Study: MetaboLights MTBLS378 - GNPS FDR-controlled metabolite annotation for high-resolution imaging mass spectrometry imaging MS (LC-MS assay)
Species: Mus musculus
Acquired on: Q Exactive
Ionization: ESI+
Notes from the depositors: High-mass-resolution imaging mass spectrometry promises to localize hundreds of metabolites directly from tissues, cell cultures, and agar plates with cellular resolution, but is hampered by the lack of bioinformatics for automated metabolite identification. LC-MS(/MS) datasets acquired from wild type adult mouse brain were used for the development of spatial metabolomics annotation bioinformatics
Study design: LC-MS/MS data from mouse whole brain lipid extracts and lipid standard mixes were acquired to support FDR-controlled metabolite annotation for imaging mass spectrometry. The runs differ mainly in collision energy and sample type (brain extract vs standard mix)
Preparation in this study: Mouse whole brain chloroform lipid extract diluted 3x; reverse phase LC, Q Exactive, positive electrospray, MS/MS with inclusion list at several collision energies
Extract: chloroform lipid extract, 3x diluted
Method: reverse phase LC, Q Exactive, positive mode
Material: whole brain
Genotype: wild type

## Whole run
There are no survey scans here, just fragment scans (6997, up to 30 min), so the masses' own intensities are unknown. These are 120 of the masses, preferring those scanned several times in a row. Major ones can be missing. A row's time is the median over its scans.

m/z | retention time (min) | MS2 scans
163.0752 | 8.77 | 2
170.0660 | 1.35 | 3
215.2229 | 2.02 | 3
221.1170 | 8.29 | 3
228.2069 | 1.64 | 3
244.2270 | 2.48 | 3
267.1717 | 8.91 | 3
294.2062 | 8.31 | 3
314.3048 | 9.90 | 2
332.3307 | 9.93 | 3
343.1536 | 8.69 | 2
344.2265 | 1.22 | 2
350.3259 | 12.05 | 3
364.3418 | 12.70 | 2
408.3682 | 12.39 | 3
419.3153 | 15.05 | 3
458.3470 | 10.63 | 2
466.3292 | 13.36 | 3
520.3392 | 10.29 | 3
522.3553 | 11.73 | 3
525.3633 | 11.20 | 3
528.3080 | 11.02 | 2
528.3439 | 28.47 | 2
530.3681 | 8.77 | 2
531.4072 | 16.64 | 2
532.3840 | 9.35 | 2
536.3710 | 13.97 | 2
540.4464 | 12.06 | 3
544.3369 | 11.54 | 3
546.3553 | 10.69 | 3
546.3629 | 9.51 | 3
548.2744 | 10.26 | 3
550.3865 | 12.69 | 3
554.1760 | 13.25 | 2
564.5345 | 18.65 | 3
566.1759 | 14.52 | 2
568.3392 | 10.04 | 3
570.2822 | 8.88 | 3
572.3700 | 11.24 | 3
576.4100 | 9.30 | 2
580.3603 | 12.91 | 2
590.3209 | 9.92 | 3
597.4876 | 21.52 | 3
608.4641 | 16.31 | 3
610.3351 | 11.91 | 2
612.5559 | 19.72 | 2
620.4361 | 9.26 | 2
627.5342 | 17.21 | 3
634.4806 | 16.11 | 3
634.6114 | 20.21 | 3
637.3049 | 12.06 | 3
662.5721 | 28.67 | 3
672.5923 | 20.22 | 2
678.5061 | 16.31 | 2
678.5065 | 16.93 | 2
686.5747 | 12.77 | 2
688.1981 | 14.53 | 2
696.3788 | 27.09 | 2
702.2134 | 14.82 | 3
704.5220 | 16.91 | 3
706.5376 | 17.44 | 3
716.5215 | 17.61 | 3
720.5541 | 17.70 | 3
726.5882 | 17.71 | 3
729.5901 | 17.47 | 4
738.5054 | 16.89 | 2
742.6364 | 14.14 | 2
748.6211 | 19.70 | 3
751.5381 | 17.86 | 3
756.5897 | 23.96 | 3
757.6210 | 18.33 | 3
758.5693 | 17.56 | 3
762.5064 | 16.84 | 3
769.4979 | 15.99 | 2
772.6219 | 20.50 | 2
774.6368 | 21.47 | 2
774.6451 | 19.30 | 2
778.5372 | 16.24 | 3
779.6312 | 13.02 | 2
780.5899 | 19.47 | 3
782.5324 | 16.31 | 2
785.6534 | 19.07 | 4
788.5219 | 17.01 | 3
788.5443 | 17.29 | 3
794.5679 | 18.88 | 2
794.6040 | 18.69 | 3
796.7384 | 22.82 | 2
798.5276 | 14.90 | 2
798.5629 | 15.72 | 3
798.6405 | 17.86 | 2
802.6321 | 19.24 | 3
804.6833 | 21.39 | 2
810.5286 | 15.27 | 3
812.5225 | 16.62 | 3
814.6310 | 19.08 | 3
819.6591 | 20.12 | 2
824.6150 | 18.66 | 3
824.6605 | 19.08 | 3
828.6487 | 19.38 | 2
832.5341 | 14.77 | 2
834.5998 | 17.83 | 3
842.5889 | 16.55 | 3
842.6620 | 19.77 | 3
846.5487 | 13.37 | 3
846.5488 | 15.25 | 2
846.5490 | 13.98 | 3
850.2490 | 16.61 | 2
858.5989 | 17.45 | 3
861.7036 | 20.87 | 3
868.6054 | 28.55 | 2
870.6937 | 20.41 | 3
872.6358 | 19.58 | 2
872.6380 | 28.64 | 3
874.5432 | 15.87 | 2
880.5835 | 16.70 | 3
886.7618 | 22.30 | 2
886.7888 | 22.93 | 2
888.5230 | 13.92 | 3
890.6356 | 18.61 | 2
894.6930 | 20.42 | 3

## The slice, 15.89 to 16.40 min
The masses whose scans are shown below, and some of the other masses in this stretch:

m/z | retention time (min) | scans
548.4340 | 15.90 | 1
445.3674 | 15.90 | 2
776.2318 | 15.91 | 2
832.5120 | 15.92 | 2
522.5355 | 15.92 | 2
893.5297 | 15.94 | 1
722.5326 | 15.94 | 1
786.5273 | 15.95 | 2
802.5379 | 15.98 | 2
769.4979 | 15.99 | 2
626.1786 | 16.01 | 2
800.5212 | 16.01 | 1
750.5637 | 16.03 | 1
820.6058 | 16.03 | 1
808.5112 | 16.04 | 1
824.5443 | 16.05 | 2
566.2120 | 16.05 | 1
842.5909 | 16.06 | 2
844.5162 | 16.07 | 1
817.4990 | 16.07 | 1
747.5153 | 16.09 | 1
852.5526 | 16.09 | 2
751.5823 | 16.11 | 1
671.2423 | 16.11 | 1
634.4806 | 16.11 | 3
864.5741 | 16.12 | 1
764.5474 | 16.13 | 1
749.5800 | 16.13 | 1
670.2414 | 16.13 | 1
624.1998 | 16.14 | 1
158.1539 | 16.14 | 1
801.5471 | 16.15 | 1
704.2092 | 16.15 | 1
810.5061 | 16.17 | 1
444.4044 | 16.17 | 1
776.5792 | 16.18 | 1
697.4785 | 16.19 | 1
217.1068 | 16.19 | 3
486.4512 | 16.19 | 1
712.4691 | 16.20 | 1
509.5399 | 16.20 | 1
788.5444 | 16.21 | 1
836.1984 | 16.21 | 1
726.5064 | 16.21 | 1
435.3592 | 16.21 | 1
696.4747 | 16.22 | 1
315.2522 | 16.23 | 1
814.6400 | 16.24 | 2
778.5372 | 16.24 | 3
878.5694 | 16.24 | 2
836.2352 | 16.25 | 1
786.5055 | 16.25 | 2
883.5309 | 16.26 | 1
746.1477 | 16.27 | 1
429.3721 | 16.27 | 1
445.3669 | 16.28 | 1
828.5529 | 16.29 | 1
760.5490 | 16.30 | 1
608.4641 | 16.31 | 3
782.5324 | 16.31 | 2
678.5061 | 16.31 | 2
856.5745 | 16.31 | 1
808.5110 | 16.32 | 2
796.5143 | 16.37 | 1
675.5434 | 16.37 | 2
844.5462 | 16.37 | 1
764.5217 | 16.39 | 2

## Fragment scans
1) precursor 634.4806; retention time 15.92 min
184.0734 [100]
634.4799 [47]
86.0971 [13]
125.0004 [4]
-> Ion C34H69NO7P+, likely [M+H]+ of C34H68NO7P; structure open. (p = 0.93). Class: Glycerophospholipids.
Annotated peaks:
  86.0971 C5H12N+
  634.4799 C34H69NO7P+ precursor

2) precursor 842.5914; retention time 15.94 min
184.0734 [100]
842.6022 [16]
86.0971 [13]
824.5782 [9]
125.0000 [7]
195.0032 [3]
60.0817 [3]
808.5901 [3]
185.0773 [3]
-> A weak lead: PC 38:4;O2, C46H84NO10P, [M+H]+. (p = 0.67).
Annotated peaks:
  86.0971 C5H12N+
  125.0000 C2H6O4P+
  842.6022 C46H85NO10P+ precursor

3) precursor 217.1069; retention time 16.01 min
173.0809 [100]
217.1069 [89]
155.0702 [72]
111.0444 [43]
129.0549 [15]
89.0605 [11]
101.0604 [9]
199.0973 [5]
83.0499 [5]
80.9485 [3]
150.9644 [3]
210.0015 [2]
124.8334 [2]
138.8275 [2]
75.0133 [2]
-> Tentatively Lactone G (AA-DEG), O=C1CCCCC(=O)OCCOCCO1 (C10H16O5, [M+H]+). (p = 0.61).
Annotated peaks:
  83.0499 C5H7O+
  89.0605 C4H9O2+
  101.0604 C5H9O2+
  111.0444 C6H7O2+
  129.0549 C6H9O3+ loss of C4H8O2
  155.0702 C8H11O3+ loss of C2H6O2
  173.0809 C8H13O4+ loss of C2H4O
  199.0973 C10H15O4+ loss of H2O
  217.1069 C10H17O5+ precursor
Candidates for C10H16O5 [M+H]+, with the chance of each:
  Lactone G (AA-DEG), O=C1CCCCC(=O)OCCOCCO1 0.61
  none of these 0.39

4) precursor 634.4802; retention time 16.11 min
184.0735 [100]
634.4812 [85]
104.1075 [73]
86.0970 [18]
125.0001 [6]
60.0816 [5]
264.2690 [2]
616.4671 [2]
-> Ion C34H69NO7P+, likely [M+H]+ of C34H68NO7P; structure open. (p = 0.98). Class: Glycerophospholipids.
Annotated peaks:
  60.0816 C3H10N+
  86.0970 C5H12N+
  104.1075 C5H14NO+
  125.0001 C2H6O4P+
  634.4812 C34H69NO7P+ precursor

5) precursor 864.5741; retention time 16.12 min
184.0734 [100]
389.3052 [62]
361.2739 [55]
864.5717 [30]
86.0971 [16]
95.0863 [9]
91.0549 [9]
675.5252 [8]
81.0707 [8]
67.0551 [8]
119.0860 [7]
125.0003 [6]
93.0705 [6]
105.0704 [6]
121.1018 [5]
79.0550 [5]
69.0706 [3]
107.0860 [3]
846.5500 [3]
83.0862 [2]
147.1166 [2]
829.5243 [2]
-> Comes out with scan 2, and together they fit one molecule, C46H84NO10P, as [M+H]+ there and [M+Na]+ here. Going by this scan only: Ion C48H83NO10P+, likely [M+H]+ of C48H82NO10P; structure open. (p = 0.90). Class: Glycerophospholipids.
Annotated peaks:
  67.0551 C5H7+
  79.0550 C6H7+
  81.0707 C6H9+
  86.0971 C5H12N+
  91.0549 C7H7+
  93.0705 C7H9+
  95.0863 C7H11+
  105.0704 C8H9+
  119.0860 C9H11+
  121.1018 C9H13+
  125.0003 C2H6O4P+
  361.2739 C23H37O3+
  389.3052 C25H41O3+
  864.5717 C48H83NO10P+ precursor

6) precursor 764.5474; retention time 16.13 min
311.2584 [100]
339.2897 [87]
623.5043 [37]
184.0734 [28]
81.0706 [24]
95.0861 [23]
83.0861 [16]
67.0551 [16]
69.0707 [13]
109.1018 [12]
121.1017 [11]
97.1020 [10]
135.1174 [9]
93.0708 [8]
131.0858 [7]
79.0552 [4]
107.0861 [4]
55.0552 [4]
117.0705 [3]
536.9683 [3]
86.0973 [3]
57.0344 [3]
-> The ion is C40H79NO10P+. (p = 0.99). Class: Glycerophospholipids.
Annotated peaks:
  67.0551 C5H7+
  69.0707 C5H9+
  79.0552 C6H7+
  81.0706 C6H9+
  83.0861 C6H11+
  93.0708 C7H9+
  95.0861 C7H11+
  97.1020 C7H13+
  109.1018 C8H13+
  121.1017 C9H13+
  131.0858 C10H11+
  135.1174 C10H15+
  311.2584 C19H35O3+
  339.2897 C21H39O3+
  623.5043 C34H72O7P+

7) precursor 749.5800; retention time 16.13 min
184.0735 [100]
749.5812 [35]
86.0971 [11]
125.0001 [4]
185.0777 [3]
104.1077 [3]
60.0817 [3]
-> Formula candidates: C40H82N2O8P+, score 0.72. If right, neutral C40H81N2O8P, [M+H]+. Under C40H82N2O8P+: assigned ions: 125.0001 C2H6O4P+, 86.0971 C5H12N+.

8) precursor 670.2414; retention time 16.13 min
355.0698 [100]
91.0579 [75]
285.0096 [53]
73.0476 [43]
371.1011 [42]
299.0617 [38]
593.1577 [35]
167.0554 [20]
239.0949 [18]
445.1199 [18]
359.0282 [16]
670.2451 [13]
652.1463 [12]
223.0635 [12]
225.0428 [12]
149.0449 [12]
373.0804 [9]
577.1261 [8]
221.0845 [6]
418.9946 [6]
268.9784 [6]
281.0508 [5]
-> Reads as siloxane background ion. (p = 0.95)

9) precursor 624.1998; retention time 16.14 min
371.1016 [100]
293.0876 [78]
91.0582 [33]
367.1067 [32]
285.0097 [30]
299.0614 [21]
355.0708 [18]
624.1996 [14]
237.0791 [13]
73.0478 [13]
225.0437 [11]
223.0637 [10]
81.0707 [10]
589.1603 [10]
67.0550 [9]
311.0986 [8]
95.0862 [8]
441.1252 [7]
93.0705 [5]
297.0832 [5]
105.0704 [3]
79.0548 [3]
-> Reads as siloxane background ion. This scan alone may not settle the call. (p = 0.93)

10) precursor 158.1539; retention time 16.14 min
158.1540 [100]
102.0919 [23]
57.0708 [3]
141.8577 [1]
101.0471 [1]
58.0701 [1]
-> Ion C9H20NO+, likely [M+H]+ of C9H19NO; structure open. (p = 0.84).
Annotated peaks:
  57.0708 C4H9+
  102.0919 C5H12NO+ loss of C4H8
  158.1540 C9H20NO+ precursor

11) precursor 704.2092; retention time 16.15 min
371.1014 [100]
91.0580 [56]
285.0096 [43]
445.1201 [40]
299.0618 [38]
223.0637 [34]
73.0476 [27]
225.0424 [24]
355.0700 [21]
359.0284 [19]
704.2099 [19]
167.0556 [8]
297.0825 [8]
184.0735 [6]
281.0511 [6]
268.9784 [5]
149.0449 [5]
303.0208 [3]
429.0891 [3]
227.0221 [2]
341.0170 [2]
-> Reads as siloxane background ion. (p = 0.95)

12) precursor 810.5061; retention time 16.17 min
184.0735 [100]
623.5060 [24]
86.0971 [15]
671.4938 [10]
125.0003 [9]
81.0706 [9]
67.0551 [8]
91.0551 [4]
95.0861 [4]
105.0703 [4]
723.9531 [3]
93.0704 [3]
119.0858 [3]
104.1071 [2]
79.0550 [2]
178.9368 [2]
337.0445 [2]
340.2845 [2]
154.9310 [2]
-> Precursor ion composition C47H73NO8P+; no structure assigned.
Annotated peaks:
  67.0551 C5H7+
  81.0706 C6H9+
  86.0971 C5H12N+
  91.0551 C7H7+
  125.0003 C2H6O4P+
  623.5060 C41H67O4+

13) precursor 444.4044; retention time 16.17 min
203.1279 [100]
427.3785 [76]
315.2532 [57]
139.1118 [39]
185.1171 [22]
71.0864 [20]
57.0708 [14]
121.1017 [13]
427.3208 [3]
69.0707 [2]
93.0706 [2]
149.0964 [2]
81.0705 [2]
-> The ion is C26H54NO4+. (p = 1.00). Class: Fatty Acyls.
Annotated peaks:
  57.0708 C4H9+
  71.0864 C5H11+
  121.1017 C9H13+
  139.1118 C9H15O+
  185.1171 C10H17O3+
  203.1279 C10H19O4+
  315.2532 C18H35O4+
  427.3785 C26H51O4+ loss of NH3

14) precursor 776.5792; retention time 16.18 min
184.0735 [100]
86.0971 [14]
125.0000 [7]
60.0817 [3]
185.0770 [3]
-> Ion C42H83NO9P+, likely [M+H]+ of C42H82NO9P; structure open. (p = 0.85). Class: Glycerophospholipids.
Annotated peaks:
  86.0971 C5H12N+
  125.0000 C2H6O4P+

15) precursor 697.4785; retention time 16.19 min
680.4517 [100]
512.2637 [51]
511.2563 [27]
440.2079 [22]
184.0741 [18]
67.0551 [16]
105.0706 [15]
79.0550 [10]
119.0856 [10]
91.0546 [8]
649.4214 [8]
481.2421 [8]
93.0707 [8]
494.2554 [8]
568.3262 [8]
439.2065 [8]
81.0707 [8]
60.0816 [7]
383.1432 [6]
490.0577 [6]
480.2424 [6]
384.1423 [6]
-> Formula candidates: C34H70N2O10P+, score 0.37; C39H66N2NaO7+, score 0.11. Small ions: 119.0856 C9H11+, 105.0706 C8H9+, 93.0707 C7H9+, 91.0546 C7H7+, 81.0707 C6H9+, 79.0550 C6H7+, 67.0551 C5H7+, 60.0816 C3H10N+.

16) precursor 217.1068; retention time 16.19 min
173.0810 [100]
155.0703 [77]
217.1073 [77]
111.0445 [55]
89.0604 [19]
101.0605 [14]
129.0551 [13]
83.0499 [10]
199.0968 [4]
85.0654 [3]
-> Tentatively Lactone G (AA-DEG), O=C1CCCCC(=O)OCCOCCO1 (C10H16O5, [M+H]+). (p = 0.62).
Annotated peaks:
  83.0499 C5H7O+
  89.0604 C4H9O2+
  101.0605 C5H9O2+
  111.0445 C6H7O2+
  129.0551 C6H9O3+ loss of C4H8O2
  155.0703 C8H11O3+ loss of C2H6O2
  173.0810 C8H13O4+ loss of C2H4O
  217.1073 C10H17O5+ precursor
Candidates for C10H16O5 [M+H]+, with the chance of each:
  Lactone G (AA-DEG), O=C1CCCCC(=O)OCCOCCO1 0.62
  none of these 0.38

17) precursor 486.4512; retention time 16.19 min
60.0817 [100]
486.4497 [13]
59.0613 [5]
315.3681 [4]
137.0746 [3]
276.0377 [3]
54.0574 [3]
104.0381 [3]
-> Ion formula probably C29H60NO4+. (p = 0.62).
Annotated peaks:
  60.0817 C3H10N+
  486.4497 C29H60NO4+ precursor

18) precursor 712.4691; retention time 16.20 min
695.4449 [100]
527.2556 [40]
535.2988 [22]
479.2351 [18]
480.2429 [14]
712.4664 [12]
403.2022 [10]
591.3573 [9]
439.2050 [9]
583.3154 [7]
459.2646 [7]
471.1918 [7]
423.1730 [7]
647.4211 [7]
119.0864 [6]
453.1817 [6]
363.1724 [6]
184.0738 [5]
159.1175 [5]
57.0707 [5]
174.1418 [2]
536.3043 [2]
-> Losses from the precursor: NH3 to 695.4449. Small ions: 119.0864 C9H11+.

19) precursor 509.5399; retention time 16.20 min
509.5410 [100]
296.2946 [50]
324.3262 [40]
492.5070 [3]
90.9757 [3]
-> Ion formula probably C33H69N2O+.

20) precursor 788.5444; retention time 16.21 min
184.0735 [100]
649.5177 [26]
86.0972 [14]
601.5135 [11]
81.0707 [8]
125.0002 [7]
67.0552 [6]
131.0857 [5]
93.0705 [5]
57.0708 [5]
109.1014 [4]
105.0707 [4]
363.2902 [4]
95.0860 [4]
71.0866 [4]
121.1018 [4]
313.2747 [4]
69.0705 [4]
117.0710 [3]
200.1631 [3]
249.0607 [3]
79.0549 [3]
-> Likely the lipid PS 36:2 (C42H78NO10P, [M+H]+). (p = 0.81).
Annotated peaks:
  57.0708 C4H9+
  67.0552 C5H7+
  81.0707 C6H9+
  86.0972 C5H12N+
  93.0705 C7H9+
  95.0860 C7H11+
  105.0707 C8H9+
  109.1014 C8H13+
  125.0002 C2H6O4P+
  131.0857 C10H11+
  363.2902 C23H39O3+
  649.5177 C36H74O7P+

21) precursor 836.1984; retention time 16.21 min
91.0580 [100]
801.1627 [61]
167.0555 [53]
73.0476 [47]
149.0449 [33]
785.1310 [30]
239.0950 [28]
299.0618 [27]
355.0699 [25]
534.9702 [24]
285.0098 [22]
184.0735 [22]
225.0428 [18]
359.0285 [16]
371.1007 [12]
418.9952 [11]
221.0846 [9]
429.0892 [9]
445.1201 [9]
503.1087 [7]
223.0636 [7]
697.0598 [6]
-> Reads as siloxane background ion. (p = 0.95)

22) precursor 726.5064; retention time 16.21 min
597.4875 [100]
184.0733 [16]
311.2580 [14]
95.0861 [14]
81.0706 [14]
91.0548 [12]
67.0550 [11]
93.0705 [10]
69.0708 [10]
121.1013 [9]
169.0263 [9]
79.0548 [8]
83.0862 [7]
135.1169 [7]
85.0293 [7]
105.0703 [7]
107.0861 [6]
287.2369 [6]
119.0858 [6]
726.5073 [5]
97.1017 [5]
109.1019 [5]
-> Ion formula probably C40H73NO8P+.

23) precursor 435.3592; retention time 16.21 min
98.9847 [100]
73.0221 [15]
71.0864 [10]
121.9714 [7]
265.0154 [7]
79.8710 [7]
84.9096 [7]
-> Tentatively Tris(2-ethylhexyl)phosphate, CCCCC(CC)COP(=O)(OCC(CC)CCCC)OCC(CC)CCCC (C24H51O4P, [M+H]+). (p = 0.62). Class: Organic phosphoric acids and derivatives.
Annotated peaks:
  71.0864 C5H11+
  98.9847 H4O4P+
Candidates for C24H51O4P [M+H]+, with the chance of each:
  Tris(2-ethylhexyl)phosphate, CCCCC(CC)COP(=O)(OCC(CC)CCCC)OCC(CC)CCCC 0.62
  trioctyl phosphate, CCCCCCCCOP(=O)(OCCCCCCCC)OCCCCCCCC 0.05
  none of these 0.33

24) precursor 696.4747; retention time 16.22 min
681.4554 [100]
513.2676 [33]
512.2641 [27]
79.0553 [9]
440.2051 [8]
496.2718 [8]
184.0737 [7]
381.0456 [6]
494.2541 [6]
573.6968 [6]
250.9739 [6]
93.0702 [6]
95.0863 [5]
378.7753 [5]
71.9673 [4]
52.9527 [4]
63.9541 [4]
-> Ion formula probably C37H72KNO6P+. Another ion of the same compound would help confirm this.

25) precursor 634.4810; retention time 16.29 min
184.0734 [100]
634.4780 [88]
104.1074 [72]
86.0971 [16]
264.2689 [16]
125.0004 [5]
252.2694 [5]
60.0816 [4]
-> Formula candidates: C34H69NO7P+, score 0.81. If right, neutral C34H68NO7P, [M+H]+. Under C34H69NO7P+: peaks explained: 264.2689 C18H34N+, 252.2694 C17H34N+, 125.0004 C2H6O4P+, 104.1074 C5H14NO+, 86.0971 C5H12N+, 60.0816 C3H10N+.

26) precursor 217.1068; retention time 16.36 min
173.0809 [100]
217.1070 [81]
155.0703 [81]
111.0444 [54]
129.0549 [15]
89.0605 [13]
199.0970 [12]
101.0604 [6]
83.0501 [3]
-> The ion is C10H17O5+. This scan alone may not settle the call. (p = 0.97).
Annotated peaks:
  89.0605 C4H9O2+
  101.0604 C5H9O2+
  111.0444 C6H7O2+
  129.0549 C6H9O3+ loss of C4H8O2
  155.0703 C8H11O3+ loss of C2H6O2
  173.0809 C8H13O4+ loss of C2H4O
  199.0970 C10H15O4+ loss of H2O
  217.1070 C10H17O5+ precursor

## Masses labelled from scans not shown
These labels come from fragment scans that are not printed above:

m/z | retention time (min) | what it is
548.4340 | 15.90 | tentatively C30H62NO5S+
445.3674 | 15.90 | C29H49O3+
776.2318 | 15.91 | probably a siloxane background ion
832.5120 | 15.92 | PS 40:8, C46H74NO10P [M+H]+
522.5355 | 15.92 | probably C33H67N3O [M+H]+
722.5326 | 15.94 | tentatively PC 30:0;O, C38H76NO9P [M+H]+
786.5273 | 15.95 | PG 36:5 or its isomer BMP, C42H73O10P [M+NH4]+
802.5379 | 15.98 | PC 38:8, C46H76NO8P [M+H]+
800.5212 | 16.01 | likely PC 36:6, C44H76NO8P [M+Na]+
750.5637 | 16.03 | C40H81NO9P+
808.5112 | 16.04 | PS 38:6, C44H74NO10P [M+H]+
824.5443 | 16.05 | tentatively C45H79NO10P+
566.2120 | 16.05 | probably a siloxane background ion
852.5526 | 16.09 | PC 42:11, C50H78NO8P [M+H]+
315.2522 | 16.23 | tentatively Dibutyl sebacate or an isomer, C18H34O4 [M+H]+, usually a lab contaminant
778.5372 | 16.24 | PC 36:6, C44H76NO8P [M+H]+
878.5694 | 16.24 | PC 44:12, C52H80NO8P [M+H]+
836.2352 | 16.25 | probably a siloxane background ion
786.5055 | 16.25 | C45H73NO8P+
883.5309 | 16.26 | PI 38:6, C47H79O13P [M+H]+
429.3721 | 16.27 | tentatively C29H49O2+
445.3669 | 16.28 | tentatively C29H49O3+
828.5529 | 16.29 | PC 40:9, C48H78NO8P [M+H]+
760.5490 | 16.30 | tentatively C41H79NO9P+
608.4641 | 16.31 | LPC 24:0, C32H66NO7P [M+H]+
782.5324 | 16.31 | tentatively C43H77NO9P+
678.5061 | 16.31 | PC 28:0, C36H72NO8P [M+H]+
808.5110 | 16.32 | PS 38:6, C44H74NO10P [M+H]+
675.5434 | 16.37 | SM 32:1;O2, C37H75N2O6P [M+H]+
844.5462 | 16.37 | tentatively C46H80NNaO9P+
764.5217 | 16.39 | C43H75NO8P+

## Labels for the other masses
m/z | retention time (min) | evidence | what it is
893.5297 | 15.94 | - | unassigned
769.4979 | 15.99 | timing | probably [M+H]+ of the molecule that gives 786.5273 (PG 36:5 or its isomer BMP)
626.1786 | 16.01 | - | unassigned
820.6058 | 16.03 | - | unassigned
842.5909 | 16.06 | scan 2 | tentatively PC 38:4;O2, C46H84NO10P [M+H]+
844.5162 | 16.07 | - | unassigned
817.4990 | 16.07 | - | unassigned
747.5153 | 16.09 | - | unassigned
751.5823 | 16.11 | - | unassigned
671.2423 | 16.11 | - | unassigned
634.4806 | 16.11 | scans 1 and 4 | probably C34H68NO7P [M+H]+
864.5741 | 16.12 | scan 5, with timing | probably C48H82NO10P [M+H]+, though it may just be [M+Na]+ of the molecule that gives 842.5909 (tentatively PC 38:4;O2)
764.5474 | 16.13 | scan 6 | C40H79NO10P+
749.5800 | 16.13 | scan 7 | unassigned
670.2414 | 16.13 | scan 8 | probably a siloxane background ion
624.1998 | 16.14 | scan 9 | probably a siloxane background ion
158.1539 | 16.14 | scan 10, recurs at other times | probably C9H19NO [M+H]+ (perhaps background, or a peak's tail)
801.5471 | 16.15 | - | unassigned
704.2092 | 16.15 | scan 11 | probably a siloxane background ion
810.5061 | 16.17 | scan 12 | C47H73NO8P+
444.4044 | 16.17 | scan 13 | C26H54NO4+
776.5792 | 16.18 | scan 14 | probably C42H82NO9P [M+H]+
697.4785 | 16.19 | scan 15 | unassigned
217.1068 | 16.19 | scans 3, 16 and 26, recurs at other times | tentatively Lactone G (AA-DEG), C10H16O5 [M+H]+, usually a lab contaminant (perhaps background, or a peak's tail)
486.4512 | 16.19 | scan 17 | tentatively C29H60NO4+
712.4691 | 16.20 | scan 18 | unassigned
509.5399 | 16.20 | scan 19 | tentatively C33H69N2O+
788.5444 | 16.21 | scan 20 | likely PS 36:2, C42H78NO10P [M+H]+
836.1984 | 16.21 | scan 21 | probably a siloxane background ion
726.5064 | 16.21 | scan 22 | tentatively C40H73NO8P+
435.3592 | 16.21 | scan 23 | tentatively Tris(2-ethylhexyl)phosphate, C24H51O4P [M+H]+, usually a lab contaminant
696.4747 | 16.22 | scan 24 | tentatively C37H72KNO6P+
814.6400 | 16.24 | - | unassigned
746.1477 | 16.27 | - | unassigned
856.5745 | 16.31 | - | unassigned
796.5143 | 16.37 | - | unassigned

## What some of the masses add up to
- At 15.95 min, 2 masses probably come from one molecule, PG 36:5 or its isomer BMP (C42H73O10P): 786.5273 [M+NH4]+ and 769.4979 [M+H]+.